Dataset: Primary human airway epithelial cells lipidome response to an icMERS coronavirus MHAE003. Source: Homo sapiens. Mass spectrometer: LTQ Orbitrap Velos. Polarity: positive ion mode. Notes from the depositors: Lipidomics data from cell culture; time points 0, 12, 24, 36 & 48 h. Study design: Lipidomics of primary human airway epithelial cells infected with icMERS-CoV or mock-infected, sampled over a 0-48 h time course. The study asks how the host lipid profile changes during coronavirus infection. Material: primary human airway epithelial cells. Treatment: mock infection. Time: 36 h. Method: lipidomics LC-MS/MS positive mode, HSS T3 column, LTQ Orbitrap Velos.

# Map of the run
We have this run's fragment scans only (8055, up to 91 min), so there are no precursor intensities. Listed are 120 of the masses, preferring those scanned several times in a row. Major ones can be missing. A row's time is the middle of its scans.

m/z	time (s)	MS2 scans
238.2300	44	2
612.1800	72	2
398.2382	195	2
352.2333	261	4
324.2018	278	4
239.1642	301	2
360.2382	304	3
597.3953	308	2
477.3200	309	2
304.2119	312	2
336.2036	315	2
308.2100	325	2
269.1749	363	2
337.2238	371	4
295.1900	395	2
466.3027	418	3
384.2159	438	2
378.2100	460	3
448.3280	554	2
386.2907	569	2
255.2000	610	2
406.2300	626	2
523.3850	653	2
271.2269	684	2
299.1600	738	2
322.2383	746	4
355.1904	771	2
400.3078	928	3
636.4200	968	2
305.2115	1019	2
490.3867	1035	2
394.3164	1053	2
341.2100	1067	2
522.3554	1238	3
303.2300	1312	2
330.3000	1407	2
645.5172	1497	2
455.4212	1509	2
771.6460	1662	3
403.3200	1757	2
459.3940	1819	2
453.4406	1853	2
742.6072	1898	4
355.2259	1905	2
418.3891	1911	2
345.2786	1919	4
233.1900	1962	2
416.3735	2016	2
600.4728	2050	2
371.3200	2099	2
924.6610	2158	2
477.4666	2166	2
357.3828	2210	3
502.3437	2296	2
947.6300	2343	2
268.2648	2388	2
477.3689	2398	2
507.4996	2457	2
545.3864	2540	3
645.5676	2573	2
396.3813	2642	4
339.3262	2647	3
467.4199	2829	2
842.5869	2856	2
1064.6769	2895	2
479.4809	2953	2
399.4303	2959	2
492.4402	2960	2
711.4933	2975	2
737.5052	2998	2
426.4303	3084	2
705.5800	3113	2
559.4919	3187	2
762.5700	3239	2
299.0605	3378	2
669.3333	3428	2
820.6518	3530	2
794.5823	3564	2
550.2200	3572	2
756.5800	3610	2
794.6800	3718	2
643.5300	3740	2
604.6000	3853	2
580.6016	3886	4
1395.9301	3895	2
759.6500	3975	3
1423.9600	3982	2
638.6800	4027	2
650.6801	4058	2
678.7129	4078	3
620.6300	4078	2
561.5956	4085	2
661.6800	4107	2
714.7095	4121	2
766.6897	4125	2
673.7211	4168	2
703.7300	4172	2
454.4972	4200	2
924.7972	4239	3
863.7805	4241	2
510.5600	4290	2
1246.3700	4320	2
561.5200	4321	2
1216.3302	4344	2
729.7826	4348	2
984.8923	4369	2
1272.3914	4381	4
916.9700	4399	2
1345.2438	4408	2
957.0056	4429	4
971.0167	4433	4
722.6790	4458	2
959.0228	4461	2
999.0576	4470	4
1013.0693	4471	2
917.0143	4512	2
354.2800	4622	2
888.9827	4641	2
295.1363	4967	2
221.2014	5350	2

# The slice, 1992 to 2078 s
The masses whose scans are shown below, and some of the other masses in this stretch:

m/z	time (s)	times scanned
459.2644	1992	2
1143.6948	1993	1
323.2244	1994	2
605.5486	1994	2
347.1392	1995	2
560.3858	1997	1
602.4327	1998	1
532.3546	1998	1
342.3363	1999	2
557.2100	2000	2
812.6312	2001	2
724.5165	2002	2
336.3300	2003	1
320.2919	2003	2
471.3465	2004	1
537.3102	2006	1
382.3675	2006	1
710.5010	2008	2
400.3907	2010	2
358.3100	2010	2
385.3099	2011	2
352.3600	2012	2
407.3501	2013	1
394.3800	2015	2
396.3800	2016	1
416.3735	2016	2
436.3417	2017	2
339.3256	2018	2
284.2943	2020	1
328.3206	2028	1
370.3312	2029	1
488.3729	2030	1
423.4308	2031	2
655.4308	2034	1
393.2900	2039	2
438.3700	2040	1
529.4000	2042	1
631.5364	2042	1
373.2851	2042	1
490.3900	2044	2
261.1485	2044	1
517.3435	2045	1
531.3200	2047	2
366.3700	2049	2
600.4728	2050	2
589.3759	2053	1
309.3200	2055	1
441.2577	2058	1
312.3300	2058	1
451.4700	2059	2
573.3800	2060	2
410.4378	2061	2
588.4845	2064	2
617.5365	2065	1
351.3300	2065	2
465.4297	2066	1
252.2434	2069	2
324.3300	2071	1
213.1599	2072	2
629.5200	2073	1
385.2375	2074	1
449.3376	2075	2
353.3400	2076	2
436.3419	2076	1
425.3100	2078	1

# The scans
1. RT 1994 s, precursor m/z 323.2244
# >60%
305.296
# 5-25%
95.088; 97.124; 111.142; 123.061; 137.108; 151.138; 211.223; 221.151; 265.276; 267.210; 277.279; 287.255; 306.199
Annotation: Neutral losses: NH3 to 306.199. Small ions: 137.108 C8H13N2+. No confident formula. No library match.

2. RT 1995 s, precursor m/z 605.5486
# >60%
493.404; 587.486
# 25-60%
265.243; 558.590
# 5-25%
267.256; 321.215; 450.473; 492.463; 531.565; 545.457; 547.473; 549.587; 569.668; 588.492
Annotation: Composition C39H73O4+; not identified further. This scan alone may not settle the call. Much of the strong signal is not assigned to this ion.

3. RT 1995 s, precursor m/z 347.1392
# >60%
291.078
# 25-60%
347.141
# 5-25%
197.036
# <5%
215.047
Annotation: Neutral losses: C4H8 to 291.078. Tentative formulas, best first: C19H24O4P+ 0.63. If right, neutral C19H23O4P, [M+H]+. Assuming C19H24O4P+: fragment formulas: 291.078 C15H16O4P+, 215.047 C9H12O4P+, 197.036 C9H10O3P+. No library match.

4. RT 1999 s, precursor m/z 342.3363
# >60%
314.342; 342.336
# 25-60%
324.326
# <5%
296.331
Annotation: Ion C21H44NO2+, likely [M+H]+ of C21H43NO2; structure open.
Peak formulas, by exact mass: 314.342 C20H44NO+ | 324.326 C21H42NO+ | 342.336 precursor

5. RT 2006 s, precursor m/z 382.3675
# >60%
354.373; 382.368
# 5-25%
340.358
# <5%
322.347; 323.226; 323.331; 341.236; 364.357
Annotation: Composition C24H48NO2+; not identified further.
Peak formulas, by exact mass: 340.358 C22H46NO+ | 354.373 C23H48NO+ | 382.368 precursor

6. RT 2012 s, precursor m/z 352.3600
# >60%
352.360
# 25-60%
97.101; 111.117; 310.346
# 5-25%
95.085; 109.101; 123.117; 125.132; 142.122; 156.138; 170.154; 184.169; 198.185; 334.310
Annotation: [M+H]+ of C23H45NO; a weak lead is amylamine-C18:1, CCCCCCCCC=CCCCCCCCC(=O)NCCCCC or something close to it.
Peak formulas, by exact mass: 95.085 C7H11+ | 97.101 C7H13+ | 109.101 C8H13+ | 111.117 C8H15+ | 123.117 C9H15+ | 125.132 C9H17+ | 142.122 C8H16NO+ | 156.138 C9H18NO+ | 170.154 C10H20NO+ | 184.169 C11H22NO+ | 198.185 C12H24NO+ | 310.346 C21H44N+ | 352.360 precursor

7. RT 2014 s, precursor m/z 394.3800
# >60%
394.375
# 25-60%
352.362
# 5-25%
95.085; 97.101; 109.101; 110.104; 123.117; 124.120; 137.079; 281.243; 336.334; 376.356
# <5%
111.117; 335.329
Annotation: Small ions: 123.117 C9H15+, 111.117 C8H15+, 109.101 C8H13+, 97.101 C7H13+, 95.085 C7H11+. No confident formula. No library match.

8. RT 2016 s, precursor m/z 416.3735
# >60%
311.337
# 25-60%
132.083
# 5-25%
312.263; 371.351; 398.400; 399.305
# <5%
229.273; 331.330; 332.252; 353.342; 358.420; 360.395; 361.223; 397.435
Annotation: Composition C24H50NO4+; not identified further. This scan alone may not settle the call.

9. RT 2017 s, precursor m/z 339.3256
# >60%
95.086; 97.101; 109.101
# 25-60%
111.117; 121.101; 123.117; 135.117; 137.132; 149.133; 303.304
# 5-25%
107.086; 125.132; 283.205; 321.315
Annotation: Ion C22H43O2+, likely [M+H]+ of C22H42O2; structure open.
Peak formulas, by exact mass: 95.086 C7H11+ | 97.101 C7H13+ | 107.086 C8H11+ | 109.101 C8H13+ | 111.117 C8H15+ | 121.101 C9H13+ | 123.117 C9H15+ | 125.132 C9H17+ | 135.117 C10H15+ | 137.132 C10H17+ | 149.133 C11H17+ | 303.304 C22H39+ | 321.315 C22H41O+

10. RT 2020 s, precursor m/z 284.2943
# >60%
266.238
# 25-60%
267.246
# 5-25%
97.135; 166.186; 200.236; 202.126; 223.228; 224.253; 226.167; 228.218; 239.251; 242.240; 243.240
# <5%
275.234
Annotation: Tentative composition C18H38NO+. Much of the strong signal is not assigned to this ion.

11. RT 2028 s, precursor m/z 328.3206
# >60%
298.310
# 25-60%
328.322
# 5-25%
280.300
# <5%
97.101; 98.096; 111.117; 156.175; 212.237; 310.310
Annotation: Ion C20H42NO2+, likely [M+H]+ of C20H41NO2; structure open.
Peak formulas, by exact mass: 97.101 C7H13+ | 280.300 C19H38N+ | 298.310 C19H40NO+ | 310.310 C20H40NO+ | 328.322 precursor
Possible structures for C20H41NO2 [M+H]+ (probability): NAE 18:0, CCCCCCCCCCCCCCCCCC(=O)NCCO 0.24 | N,N-Dimethylsphingosine, CCCCCCCCCCCCCC=CC(O)C(CO)N(C)C 0.03 | other 0.73

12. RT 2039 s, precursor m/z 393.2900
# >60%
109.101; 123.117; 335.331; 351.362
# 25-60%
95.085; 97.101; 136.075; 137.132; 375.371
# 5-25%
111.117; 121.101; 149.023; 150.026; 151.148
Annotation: Small ions: 151.148 C11H19+, 137.132 C10H17+, 123.117 C9H15+, 121.101 C9H13+, 111.117 C8H15+, 109.101 C8H13+, 97.101 C7H13+, 95.085 C7H11+. No confident formula. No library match.

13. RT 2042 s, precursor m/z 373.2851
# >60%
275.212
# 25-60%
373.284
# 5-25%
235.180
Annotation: Ion C23H37N2O2+, likely [M+H]+ of C23H36N2O2; structure open.
Peak formulas, by exact mass: 235.180 C14H23N2O+ | 275.212 C17H27N2O+ | 373.284 precursor

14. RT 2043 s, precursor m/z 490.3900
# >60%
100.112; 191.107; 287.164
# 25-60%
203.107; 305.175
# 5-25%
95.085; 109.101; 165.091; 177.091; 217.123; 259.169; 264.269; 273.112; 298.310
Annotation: Small ions: 109.101 C8H13+, 100.112 C6H14N+, 95.085 C7H11+. Tentative formulas, best first: C30H52NO4+ 0.36. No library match.

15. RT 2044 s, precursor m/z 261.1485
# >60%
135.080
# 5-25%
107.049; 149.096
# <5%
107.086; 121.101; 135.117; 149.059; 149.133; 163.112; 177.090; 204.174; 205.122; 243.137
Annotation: Composition C16H21O3+; not identified further.
Peak formulas, by exact mass: 107.049 C7H7O+ | 135.080 C9H11O+ | 149.096 C10H13O+

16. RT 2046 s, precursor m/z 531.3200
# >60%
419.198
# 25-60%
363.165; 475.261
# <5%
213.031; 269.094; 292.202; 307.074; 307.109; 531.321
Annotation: Tentative composition C31H48O5P+.
Peak formulas, by exact mass: 213.031 C9H10O4P+ | 307.109 C16H20O4P+ | 419.198 C23H32O5P+ | 475.261 C27H40O5P+ | 531.321 precursor

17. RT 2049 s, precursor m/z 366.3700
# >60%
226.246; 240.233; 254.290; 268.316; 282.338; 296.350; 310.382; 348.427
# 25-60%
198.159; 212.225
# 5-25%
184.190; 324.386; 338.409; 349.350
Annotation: Composition C24H48NO+; not identified further. This scan alone may not settle the call. Much of the strong signal is not assigned to this ion.

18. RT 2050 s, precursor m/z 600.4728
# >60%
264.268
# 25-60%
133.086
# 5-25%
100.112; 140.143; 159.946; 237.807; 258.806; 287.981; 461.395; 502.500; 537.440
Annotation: Likely the lipid CerP 34:1;O2 (C34H68NO6P, [M+H-H2O]+).
Peak formulas, by exact mass: 100.112 C6H14N+ | 140.143 C9H18N+ | 264.268 C18H34N+ | 502.500 C34H64NO+ | 537.440 C33H62O3P+

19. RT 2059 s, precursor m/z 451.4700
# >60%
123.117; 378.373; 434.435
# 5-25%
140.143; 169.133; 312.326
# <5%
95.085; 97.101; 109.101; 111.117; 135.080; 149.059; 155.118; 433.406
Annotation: Small ions: 140.143 C9H18N+, 123.117 C9H15+. No confident formula. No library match.

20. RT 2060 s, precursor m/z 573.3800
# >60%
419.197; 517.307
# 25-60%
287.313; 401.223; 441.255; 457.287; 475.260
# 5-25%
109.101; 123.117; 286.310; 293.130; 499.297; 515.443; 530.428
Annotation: Small ions: 123.117 C9H15+, 109.101 C8H13+. No confident formula. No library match.

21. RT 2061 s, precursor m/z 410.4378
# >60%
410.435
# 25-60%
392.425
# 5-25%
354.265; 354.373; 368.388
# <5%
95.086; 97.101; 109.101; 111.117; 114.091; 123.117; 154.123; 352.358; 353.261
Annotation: Ion C27H56NO+, likely [M+H]+ of C27H55NO; structure open.
Peak formulas, by exact mass: 95.086 C7H11+ | 97.101 C7H13+ | 109.101 C8H13+ | 111.117 C8H15+ | 114.091 C6H12NO+ | 123.117 C9H15+ | 352.358 C23H46NO+ | 354.373 C23H48NO+ | 368.388 C24H50NO+ | 392.425 C27H54N+ | 410.435 precursor

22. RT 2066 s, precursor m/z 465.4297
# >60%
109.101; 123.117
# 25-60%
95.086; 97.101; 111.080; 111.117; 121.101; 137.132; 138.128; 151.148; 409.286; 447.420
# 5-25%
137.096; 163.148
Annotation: Ion C30H57O3+, likely [M+H]+ of C30H56O3; structure open.
Peak formulas, by exact mass: 95.086 C7H11+ | 97.101 C7H13+ | 109.101 C8H13+ | 111.080 C7H11O+ | 111.117 C8H15+ | 121.101 C9H13+ | 123.117 C9H15+ | 137.096 C9H13O+ | 137.132 C10H17+ | 151.148 C11H19+ | 163.148 C12H19+ | 447.420 C30H55O2+

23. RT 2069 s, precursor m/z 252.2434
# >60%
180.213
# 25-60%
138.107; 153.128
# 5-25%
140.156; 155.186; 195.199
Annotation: Composition C15H30N3+; not identified further. This scan alone may not settle the call. Much of the strong signal is not assigned to this ion.

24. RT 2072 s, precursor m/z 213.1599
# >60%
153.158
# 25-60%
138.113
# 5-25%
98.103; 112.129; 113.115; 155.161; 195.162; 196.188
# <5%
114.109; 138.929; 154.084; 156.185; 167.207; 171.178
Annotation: Composition C11H21N2O2+; not identified further. This scan alone may not settle the call. Much of the strong signal is not assigned to this ion.

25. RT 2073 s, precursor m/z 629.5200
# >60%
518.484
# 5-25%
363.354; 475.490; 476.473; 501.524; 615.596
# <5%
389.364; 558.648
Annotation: Likely inorganic or metal-containing ion. This scan alone may not settle the call.

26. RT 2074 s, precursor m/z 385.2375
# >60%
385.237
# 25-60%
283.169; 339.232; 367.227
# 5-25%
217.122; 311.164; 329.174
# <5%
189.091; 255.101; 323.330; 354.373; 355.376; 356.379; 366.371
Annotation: Composition C24H33O4+; not identified further.
Peak formulas, by exact mass: 189.091 C12H13O2+ | 217.122 C14H17O2+ | 255.101 C16H15O3+ | 283.169 C19H23O2+ | 311.164 C20H23O3+ | 329.174 C20H25O4+ | 339.232 C23H31O2+ | 367.227 C24H31O3+ | 385.237 precursor

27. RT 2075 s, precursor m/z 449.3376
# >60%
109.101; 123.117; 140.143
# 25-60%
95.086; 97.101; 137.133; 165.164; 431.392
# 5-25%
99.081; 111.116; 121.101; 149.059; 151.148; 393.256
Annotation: Small ions: 165.164 C12H21+, 151.148 C11H19+, 140.143 C9H18N+, 137.133 C10H17+, 123.117 C9H15+, 121.101 C9H13+, 111.116 C8H15+, 109.101 C8H13+, 97.101 C7H13+, 95.086 C7H11+. Tentative formulas, best first: C26H45N2O4+ 0.41. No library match.

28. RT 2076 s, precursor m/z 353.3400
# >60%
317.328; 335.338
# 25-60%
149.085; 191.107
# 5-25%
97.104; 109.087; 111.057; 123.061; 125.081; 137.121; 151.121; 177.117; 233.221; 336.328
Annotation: Composition C23H45O2+; not identified further. This scan alone may not settle the call. Much of the strong signal is not assigned to this ion.

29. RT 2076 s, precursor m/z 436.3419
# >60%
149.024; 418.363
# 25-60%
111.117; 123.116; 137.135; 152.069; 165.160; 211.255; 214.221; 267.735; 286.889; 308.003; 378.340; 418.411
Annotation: Tentative composition C26H46NO4+.

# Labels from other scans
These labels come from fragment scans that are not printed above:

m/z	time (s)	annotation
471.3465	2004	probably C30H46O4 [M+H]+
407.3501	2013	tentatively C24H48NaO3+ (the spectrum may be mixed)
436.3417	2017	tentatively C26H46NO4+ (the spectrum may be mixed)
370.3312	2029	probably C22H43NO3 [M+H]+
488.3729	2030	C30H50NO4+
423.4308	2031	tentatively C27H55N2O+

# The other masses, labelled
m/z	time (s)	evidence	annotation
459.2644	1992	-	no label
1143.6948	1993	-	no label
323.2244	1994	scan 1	no label
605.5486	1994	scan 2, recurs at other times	probably C39H73O4+ (the spectrum may be mixed) (perhaps background, or a peak's tail)
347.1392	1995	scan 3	no label
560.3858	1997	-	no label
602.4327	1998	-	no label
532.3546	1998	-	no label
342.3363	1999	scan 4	probably C21H43NO2 [M+H]+
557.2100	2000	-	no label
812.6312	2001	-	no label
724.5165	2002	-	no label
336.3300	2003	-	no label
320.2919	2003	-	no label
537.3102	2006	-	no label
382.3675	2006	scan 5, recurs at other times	C24H48NO2+ (perhaps background, or a peak's tail)
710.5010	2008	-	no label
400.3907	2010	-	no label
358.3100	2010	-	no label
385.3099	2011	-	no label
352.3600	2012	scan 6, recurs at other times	tentatively amylamine-C18:1 or an isomer, C23H45NO [M+H]+, usually a lab contaminant (perhaps background, or a peak's tail)
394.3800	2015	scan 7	no label
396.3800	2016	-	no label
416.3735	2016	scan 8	probably C24H50NO4+
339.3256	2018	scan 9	probably C22H42O2 [M+H]+
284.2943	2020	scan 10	tentatively C18H38NO+ (the spectrum may be mixed)
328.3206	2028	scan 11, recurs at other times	probably C20H41NO2 [M+H]+ (perhaps background, or a peak's tail)
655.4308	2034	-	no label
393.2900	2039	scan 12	no label
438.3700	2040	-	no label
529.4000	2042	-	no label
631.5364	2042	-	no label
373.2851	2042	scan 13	probably C23H36N2O2 [M+H]+
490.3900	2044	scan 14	no label
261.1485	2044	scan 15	C16H21O3+
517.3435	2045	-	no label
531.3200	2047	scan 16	tentatively C31H48O5P+
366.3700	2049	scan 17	probably C24H48NO+ (the spectrum may be mixed)
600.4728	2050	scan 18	likely CerP 34:1;O2, C34H68NO6P [M+H-H2O]+
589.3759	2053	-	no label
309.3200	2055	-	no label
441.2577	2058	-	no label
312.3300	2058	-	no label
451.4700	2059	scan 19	no label
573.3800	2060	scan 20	no label
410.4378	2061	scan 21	probably C27H55NO [M+H]+
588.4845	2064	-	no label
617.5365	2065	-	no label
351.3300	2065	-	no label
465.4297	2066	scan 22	probably C30H56O3 [M+H]+
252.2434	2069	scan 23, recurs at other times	probably C15H30N3+ (the spectrum may be mixed) (perhaps background, or a peak's tail)
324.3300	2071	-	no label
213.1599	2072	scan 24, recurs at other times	probably C11H21N2O2+ (the spectrum may be mixed) (perhaps background, or a peak's tail)
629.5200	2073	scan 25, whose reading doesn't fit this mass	no label
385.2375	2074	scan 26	C24H33O4+
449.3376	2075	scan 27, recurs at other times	no label (perhaps background, or a peak's tail)
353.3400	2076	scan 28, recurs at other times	probably C23H45O2+ (the spectrum may be mixed) (perhaps background, or a peak's tail)
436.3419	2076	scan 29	tentatively C26H46NO4+
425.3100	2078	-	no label